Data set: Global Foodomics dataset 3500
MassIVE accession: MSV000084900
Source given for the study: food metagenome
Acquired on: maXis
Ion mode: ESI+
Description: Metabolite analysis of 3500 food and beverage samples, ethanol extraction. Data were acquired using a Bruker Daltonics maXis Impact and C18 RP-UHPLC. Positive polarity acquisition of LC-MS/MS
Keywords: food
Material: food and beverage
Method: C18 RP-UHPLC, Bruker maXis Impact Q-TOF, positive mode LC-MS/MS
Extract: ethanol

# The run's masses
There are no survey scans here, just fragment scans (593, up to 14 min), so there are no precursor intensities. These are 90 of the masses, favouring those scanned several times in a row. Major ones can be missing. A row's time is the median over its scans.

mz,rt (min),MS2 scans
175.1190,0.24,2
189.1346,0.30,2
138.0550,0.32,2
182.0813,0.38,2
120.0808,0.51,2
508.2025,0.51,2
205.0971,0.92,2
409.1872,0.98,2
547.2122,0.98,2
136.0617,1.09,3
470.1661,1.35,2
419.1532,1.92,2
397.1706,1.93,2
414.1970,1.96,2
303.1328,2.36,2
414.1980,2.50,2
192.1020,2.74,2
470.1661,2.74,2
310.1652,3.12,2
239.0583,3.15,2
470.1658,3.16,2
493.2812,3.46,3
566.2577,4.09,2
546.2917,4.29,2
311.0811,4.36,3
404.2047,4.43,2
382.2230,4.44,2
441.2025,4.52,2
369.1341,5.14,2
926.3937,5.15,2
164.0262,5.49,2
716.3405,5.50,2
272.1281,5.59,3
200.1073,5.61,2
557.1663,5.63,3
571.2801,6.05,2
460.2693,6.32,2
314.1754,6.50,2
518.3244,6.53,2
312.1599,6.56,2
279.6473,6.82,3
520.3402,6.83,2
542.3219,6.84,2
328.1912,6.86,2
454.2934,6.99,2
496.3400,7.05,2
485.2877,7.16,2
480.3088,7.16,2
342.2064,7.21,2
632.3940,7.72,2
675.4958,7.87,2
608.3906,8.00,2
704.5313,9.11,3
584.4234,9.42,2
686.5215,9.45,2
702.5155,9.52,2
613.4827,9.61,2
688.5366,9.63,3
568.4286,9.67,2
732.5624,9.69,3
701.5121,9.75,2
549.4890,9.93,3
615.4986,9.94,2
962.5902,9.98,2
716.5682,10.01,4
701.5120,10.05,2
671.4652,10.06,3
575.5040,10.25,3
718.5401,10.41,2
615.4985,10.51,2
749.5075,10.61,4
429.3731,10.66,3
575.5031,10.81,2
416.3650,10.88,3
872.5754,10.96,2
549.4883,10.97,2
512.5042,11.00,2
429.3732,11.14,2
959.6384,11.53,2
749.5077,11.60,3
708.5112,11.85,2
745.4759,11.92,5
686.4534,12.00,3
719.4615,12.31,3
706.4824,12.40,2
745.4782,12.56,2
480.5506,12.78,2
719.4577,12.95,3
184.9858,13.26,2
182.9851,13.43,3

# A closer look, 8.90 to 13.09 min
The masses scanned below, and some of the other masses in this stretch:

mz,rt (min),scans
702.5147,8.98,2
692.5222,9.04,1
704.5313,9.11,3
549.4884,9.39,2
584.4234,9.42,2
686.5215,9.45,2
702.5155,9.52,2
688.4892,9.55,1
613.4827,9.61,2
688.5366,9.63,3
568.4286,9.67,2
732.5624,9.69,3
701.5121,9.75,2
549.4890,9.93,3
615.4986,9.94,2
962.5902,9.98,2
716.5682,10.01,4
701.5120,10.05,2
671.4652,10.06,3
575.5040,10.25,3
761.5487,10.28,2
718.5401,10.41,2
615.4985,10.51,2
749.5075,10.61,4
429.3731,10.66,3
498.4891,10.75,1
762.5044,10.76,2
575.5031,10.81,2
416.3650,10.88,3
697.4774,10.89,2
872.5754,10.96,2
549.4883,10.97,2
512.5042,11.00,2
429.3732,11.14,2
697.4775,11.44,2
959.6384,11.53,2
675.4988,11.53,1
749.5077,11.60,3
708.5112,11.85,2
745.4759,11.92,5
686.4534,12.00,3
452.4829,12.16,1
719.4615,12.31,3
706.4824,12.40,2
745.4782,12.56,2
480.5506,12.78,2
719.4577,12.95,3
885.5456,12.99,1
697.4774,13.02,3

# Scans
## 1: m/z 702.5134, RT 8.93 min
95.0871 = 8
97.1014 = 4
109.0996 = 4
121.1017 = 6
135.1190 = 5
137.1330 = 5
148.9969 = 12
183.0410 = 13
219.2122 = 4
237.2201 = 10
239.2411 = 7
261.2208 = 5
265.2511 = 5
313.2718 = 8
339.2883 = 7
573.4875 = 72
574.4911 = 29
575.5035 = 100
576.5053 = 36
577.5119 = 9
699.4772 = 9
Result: Fragments with one fitting formula: 137.1330 C10H17+, 121.1017 C9H13+.

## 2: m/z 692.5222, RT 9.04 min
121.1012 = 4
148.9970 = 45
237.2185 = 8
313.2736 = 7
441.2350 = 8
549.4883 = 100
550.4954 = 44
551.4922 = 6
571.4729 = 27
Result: Best ion formula, uncertain: C37H75NO8P+.
Annotated peaks: 121.1012: C9H13+; 313.2736: C19H37O3+; 549.4883: C35H65O4+; 550.4954: C31H69NO4P+

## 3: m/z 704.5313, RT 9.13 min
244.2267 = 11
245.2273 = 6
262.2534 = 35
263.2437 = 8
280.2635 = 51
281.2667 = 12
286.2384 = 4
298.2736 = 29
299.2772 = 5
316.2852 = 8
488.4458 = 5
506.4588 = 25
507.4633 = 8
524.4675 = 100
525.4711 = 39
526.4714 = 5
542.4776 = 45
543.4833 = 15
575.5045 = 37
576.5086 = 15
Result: Tentatively the lipid HexCer 32:1;O4 (C38H73NO10, [M+H]+).
Annotated peaks: 244.2267: C14H30NO2+; 245.2273: C18H29+; 262.2534: C18H32N+; 280.2635: C18H34NO+; 286.2384: C16H32NO3+; 298.2736: C18H36NO2+; 316.2852: C18H38NO3+; 506.4588: C32H60NO3+; 524.4675: C32H62NO4+; 542.4776: C32H64NO5+; 575.5045: C37H67O4+

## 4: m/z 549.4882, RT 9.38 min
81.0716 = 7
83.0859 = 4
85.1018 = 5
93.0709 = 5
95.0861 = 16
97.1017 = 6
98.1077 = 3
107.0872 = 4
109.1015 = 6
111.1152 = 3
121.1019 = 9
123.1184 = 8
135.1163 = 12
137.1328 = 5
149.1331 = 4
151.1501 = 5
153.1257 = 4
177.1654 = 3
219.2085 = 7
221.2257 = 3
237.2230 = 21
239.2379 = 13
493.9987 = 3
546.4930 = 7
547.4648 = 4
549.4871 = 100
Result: Composition C35H65O4+; not identified further.
Annotated peaks: 83.0859: C6H11+; 85.1018: C6H13+; 93.0709: C7H9+; 95.0861: C7H11+; 97.1017: C7H13+; 109.1015: C8H13+; 121.1019: C9H13+; 135.1163: C10H15+; 137.1328: C10H17+; 149.1331: C11H17+; 221.2257: C16H29+; 239.2379: C16H31O+; 549.4871: C35H65O4+ (precursor)

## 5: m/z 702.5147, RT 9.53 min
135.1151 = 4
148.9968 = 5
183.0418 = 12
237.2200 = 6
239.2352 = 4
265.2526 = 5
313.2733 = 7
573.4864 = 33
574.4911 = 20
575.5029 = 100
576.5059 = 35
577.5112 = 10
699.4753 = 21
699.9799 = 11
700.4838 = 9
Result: Tentatively 1-palmitoyl-2-linoleoyl-glycero-3-phosphoethanol, CCCCCC=CCC=CCCCCCCCC(=O)OC(COC(=O)CCCCCCCCCCCCCCC)COP(=O)(O)OCC or a related isomer (C39H73O8P, [M+H]+). What was isolated is the M+1 isotope of that ion.

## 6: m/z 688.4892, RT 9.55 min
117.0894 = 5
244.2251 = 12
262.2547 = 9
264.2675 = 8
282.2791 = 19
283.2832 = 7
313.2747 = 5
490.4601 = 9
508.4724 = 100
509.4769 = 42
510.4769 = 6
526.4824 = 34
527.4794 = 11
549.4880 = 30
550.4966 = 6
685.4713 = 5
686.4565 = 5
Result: Best ion formula, uncertain: C37H71NO8P+.
Annotated peaks: 282.2791: C18H36NO+; 313.2747: C19H37O3+; 508.4724: C32H62NO3+; 526.4824: C32H64NO4+; 549.4880: C35H65O4+

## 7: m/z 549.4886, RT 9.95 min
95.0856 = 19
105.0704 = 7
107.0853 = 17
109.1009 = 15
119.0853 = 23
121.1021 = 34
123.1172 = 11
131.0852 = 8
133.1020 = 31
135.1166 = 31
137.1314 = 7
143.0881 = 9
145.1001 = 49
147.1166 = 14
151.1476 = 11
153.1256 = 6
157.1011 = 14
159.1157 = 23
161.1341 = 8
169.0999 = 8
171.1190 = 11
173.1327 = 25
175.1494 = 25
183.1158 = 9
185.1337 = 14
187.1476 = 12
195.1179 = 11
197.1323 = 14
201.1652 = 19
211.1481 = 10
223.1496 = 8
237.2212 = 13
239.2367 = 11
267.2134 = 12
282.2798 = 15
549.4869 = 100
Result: Fragments with one fitting formula: 173.1327 C13H17+, 157.1011 C12H13+, 147.1166 C11H15+, 135.1166 C10H15+, 131.0852 C10H11+, 123.1172 C9H15+, 119.0853 C9H11+, 109.1009 C8H13+, 107.0853 C8H11+, 105.0704 C8H9+, 95.0856 C7H11+.

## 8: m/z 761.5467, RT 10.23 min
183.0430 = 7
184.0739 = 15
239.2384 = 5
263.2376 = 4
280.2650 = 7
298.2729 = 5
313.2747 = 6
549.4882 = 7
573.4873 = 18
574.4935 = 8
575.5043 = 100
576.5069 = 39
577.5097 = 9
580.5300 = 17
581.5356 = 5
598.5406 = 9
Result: Best ion formula, uncertain: C43H79NaO7P+. This ion alone may not settle the call.
Annotated peaks: 263.2376: C18H31O+; 313.2747: C19H37O3+; 549.4882: C35H65O4+; 575.5043: C37H67O4+

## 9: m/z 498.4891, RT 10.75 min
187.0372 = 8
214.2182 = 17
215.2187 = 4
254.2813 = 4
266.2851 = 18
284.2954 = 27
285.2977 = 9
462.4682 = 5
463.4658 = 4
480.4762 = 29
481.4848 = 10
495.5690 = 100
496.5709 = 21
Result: Composition C31H64NO3+; not identified further. Some main peaks are unassigned, so the spectrum may be mixed.

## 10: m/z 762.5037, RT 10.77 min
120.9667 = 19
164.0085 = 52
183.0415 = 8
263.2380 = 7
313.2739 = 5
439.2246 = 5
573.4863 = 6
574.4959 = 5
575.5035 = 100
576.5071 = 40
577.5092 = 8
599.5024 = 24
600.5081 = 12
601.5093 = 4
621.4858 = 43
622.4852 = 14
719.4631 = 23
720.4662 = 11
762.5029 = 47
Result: Best ion formula, uncertain: C41H74NNaO8P+. Class: Glycerophospholipids.
Annotated peaks: 164.0085: C2H8NNaO4P+; 263.2380: C18H31O+; 313.2739: C19H37O3+; 439.2246: C23H36O6P+; 575.5035: C37H67O4+; 719.4631: C39H69NaO8P+ (loss of C2H5N); 762.5029: C41H74NNaO8P+ (precursor)

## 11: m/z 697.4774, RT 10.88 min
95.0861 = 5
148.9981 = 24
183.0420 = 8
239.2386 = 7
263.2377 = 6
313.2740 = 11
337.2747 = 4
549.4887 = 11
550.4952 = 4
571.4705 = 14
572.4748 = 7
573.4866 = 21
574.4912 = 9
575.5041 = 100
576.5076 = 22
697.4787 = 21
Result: Best ion formula, uncertain: C37H71NaO8P+. This scan alone may not settle the call.

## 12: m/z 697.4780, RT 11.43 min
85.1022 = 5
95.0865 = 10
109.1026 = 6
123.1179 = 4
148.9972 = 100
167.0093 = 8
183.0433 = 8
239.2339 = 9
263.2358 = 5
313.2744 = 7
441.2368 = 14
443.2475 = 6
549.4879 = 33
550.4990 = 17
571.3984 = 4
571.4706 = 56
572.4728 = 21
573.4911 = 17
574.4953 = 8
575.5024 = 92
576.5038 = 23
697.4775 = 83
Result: Likely formula C37H71O8P ([M+Na]+, ion C37H71NaO8P+). This scan alone may not settle the call.
Annotated peaks: 95.0865: C7H11+; 123.1179: C9H15+; 148.9972: C2H7NaO4P+; 183.0433: C12H7O2+; 313.2744: C19H37O3+; 441.2368: C21H39NaO6P+; 549.4879: C35H65O4+; 571.4706: C35H64NaO4+; 575.5024: C35H68NaO4+; 697.4775: C37H71NaO8P+ (precursor)
Possible structures for C37H71O8P [M+Na]+ (probability): CCCCCCC=CCCCCCCCC(=O)OC(COC(=O)CCCCCCCCCCCCCCC)COP(=O)(O)OCC (0.29); CCCCCCCCC=CCCCCCCCC(=O)OC(COC(=O)CCCCCCCCCCCCC)COP(=O)(O)OCC (0.04); something else (0.67)

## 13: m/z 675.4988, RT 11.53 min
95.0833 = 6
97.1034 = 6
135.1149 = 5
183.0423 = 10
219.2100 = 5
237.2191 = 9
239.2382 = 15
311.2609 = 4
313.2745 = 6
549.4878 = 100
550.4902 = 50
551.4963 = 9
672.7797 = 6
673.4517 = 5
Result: Tentatively CCCCCCCCCC=CCCCCCCCC(=O)OC(COC(=O)CCCCCCCCCCCC)COP(=O)(O)OCC or a related isomer (C37H71O8P, [M+H]+).
Annotated peaks: 183.0423: C5H12O5P+; 219.2100: C16H27+; 313.2745: C19H37O3+; 549.4878: C35H65O4+

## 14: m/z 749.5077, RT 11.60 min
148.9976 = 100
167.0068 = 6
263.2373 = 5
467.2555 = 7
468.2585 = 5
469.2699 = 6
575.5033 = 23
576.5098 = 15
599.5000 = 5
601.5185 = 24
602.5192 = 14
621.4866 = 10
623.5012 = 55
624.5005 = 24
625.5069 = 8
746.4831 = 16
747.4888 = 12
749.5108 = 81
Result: Likely formula C41H75O8P ([M+Na]+, ion C41H75NaO8P+).
Annotated peaks: 148.9976: C2H7NaO4P+; 263.2373: C18H31O+; 467.2555: C25H40O6P+; 599.5000: C37H68NaO4+; 749.5108: C41H75NaO8P+ (precursor)

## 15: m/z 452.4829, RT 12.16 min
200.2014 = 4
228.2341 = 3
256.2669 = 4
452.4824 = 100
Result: Likely formula C30H61NO ([M+H]+, ion C30H62NO+).

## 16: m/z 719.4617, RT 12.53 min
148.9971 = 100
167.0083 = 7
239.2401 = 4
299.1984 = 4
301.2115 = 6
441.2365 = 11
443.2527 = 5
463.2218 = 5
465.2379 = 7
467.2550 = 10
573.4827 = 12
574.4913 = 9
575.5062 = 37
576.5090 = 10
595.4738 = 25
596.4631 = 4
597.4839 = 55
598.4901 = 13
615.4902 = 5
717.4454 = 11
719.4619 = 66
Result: Likely formula C39H69O8P ([M+Na]+, ion C39H69NaO8P+). This scan alone may not settle the call.
Annotated peaks: 148.9971: C2H7NaO4P+; 167.0083: C2H9NaO5P+; 441.2365: C21H39NaO6P+; 443.2527: C21H41NaO6P+; 463.2218: C23H37NaO6P+; 465.2379: C23H39NaO6P+; 597.4839: C37H66NaO4+; 719.4619: C39H69NaO8P+ (precursor)

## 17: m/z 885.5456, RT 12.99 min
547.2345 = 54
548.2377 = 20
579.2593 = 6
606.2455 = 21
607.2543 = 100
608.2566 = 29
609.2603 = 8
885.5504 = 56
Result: Best ion formula, uncertain: C45H83NaO13P+. This scan alone may not settle the call.

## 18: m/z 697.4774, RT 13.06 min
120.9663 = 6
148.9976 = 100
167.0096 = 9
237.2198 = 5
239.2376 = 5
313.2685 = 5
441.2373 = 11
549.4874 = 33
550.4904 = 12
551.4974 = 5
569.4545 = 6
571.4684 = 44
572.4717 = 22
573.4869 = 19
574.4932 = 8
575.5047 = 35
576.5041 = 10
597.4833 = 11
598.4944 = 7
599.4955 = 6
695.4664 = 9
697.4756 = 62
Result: Likely formula C37H71O8P ([M+Na]+, ion C37H71NaO8P+).
Annotated peaks: 148.9976: C2H7NaO4P+; 237.2198: C14H30NaO+; 239.2376: C16H31O+; 441.2373: C21H39NaO6P+; 571.4684: C35H64NaO4+; 573.4869: C35H66NaO4+; 697.4756: C37H71NaO8P+ (precursor)

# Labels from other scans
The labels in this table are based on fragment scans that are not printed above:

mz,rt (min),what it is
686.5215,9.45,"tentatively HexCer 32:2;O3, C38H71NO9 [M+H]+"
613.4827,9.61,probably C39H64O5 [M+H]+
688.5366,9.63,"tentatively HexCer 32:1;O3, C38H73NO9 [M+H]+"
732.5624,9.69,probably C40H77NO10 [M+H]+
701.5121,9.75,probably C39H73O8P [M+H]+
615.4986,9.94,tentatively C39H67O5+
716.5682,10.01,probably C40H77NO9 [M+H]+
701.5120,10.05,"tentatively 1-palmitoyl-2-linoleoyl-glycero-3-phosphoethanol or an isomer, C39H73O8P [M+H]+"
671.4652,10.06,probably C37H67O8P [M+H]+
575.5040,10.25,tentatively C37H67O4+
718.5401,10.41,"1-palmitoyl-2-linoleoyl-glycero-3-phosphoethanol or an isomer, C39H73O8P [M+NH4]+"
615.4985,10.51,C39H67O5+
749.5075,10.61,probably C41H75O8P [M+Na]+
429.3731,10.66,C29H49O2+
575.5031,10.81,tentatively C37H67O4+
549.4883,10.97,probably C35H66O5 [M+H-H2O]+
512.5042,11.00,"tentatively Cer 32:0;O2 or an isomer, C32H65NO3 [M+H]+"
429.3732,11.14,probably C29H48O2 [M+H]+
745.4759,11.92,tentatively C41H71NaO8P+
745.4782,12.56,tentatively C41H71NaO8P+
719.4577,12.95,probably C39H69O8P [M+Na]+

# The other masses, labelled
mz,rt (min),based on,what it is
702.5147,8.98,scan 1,unlabelled
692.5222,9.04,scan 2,tentatively C37H75NO8P+
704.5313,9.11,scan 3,"tentatively HexCer 32:1;O4, C38H73NO10 [M+H]+"
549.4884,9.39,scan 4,C35H65O4+
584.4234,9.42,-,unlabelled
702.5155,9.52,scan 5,perhaps an isotope peak of C39H74O8P+
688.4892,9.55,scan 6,tentatively C37H71NO8P+
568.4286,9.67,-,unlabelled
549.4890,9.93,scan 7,unlabelled
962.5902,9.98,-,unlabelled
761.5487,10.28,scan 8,tentatively C43H79NaO7P+
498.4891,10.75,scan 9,probably C31H64NO3+ (the spectrum may be mixed)
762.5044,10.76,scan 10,tentatively C41H74NNaO8P+
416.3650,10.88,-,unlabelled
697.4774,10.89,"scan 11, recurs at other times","tentatively C37H71NaO8P+ (perhaps background, or a peak's tail)"
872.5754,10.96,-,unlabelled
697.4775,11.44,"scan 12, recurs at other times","probably C37H71O8P [M+Na]+ (perhaps background, or a peak's tail)"
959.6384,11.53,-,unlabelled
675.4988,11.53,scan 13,"tentatively CCCCCCCCCC=CCCCCCCCC(=O)OC(COC(=O)CCCCCCCCCCCC)COP(=O)(O)OCC or an isomer, C37H71O8P [M+H]+"
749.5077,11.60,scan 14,probably C41H75O8P [M+Na]+
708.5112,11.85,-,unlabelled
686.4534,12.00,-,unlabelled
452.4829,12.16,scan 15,probably C30H61NO [M+H]+
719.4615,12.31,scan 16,probably C39H69O8P [M+Na]+
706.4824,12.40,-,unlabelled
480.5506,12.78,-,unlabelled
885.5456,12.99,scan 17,tentatively C45H83NaO13P+
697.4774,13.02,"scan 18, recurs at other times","probably C37H71O8P [M+Na]+ (perhaps background, or a peak's tail)"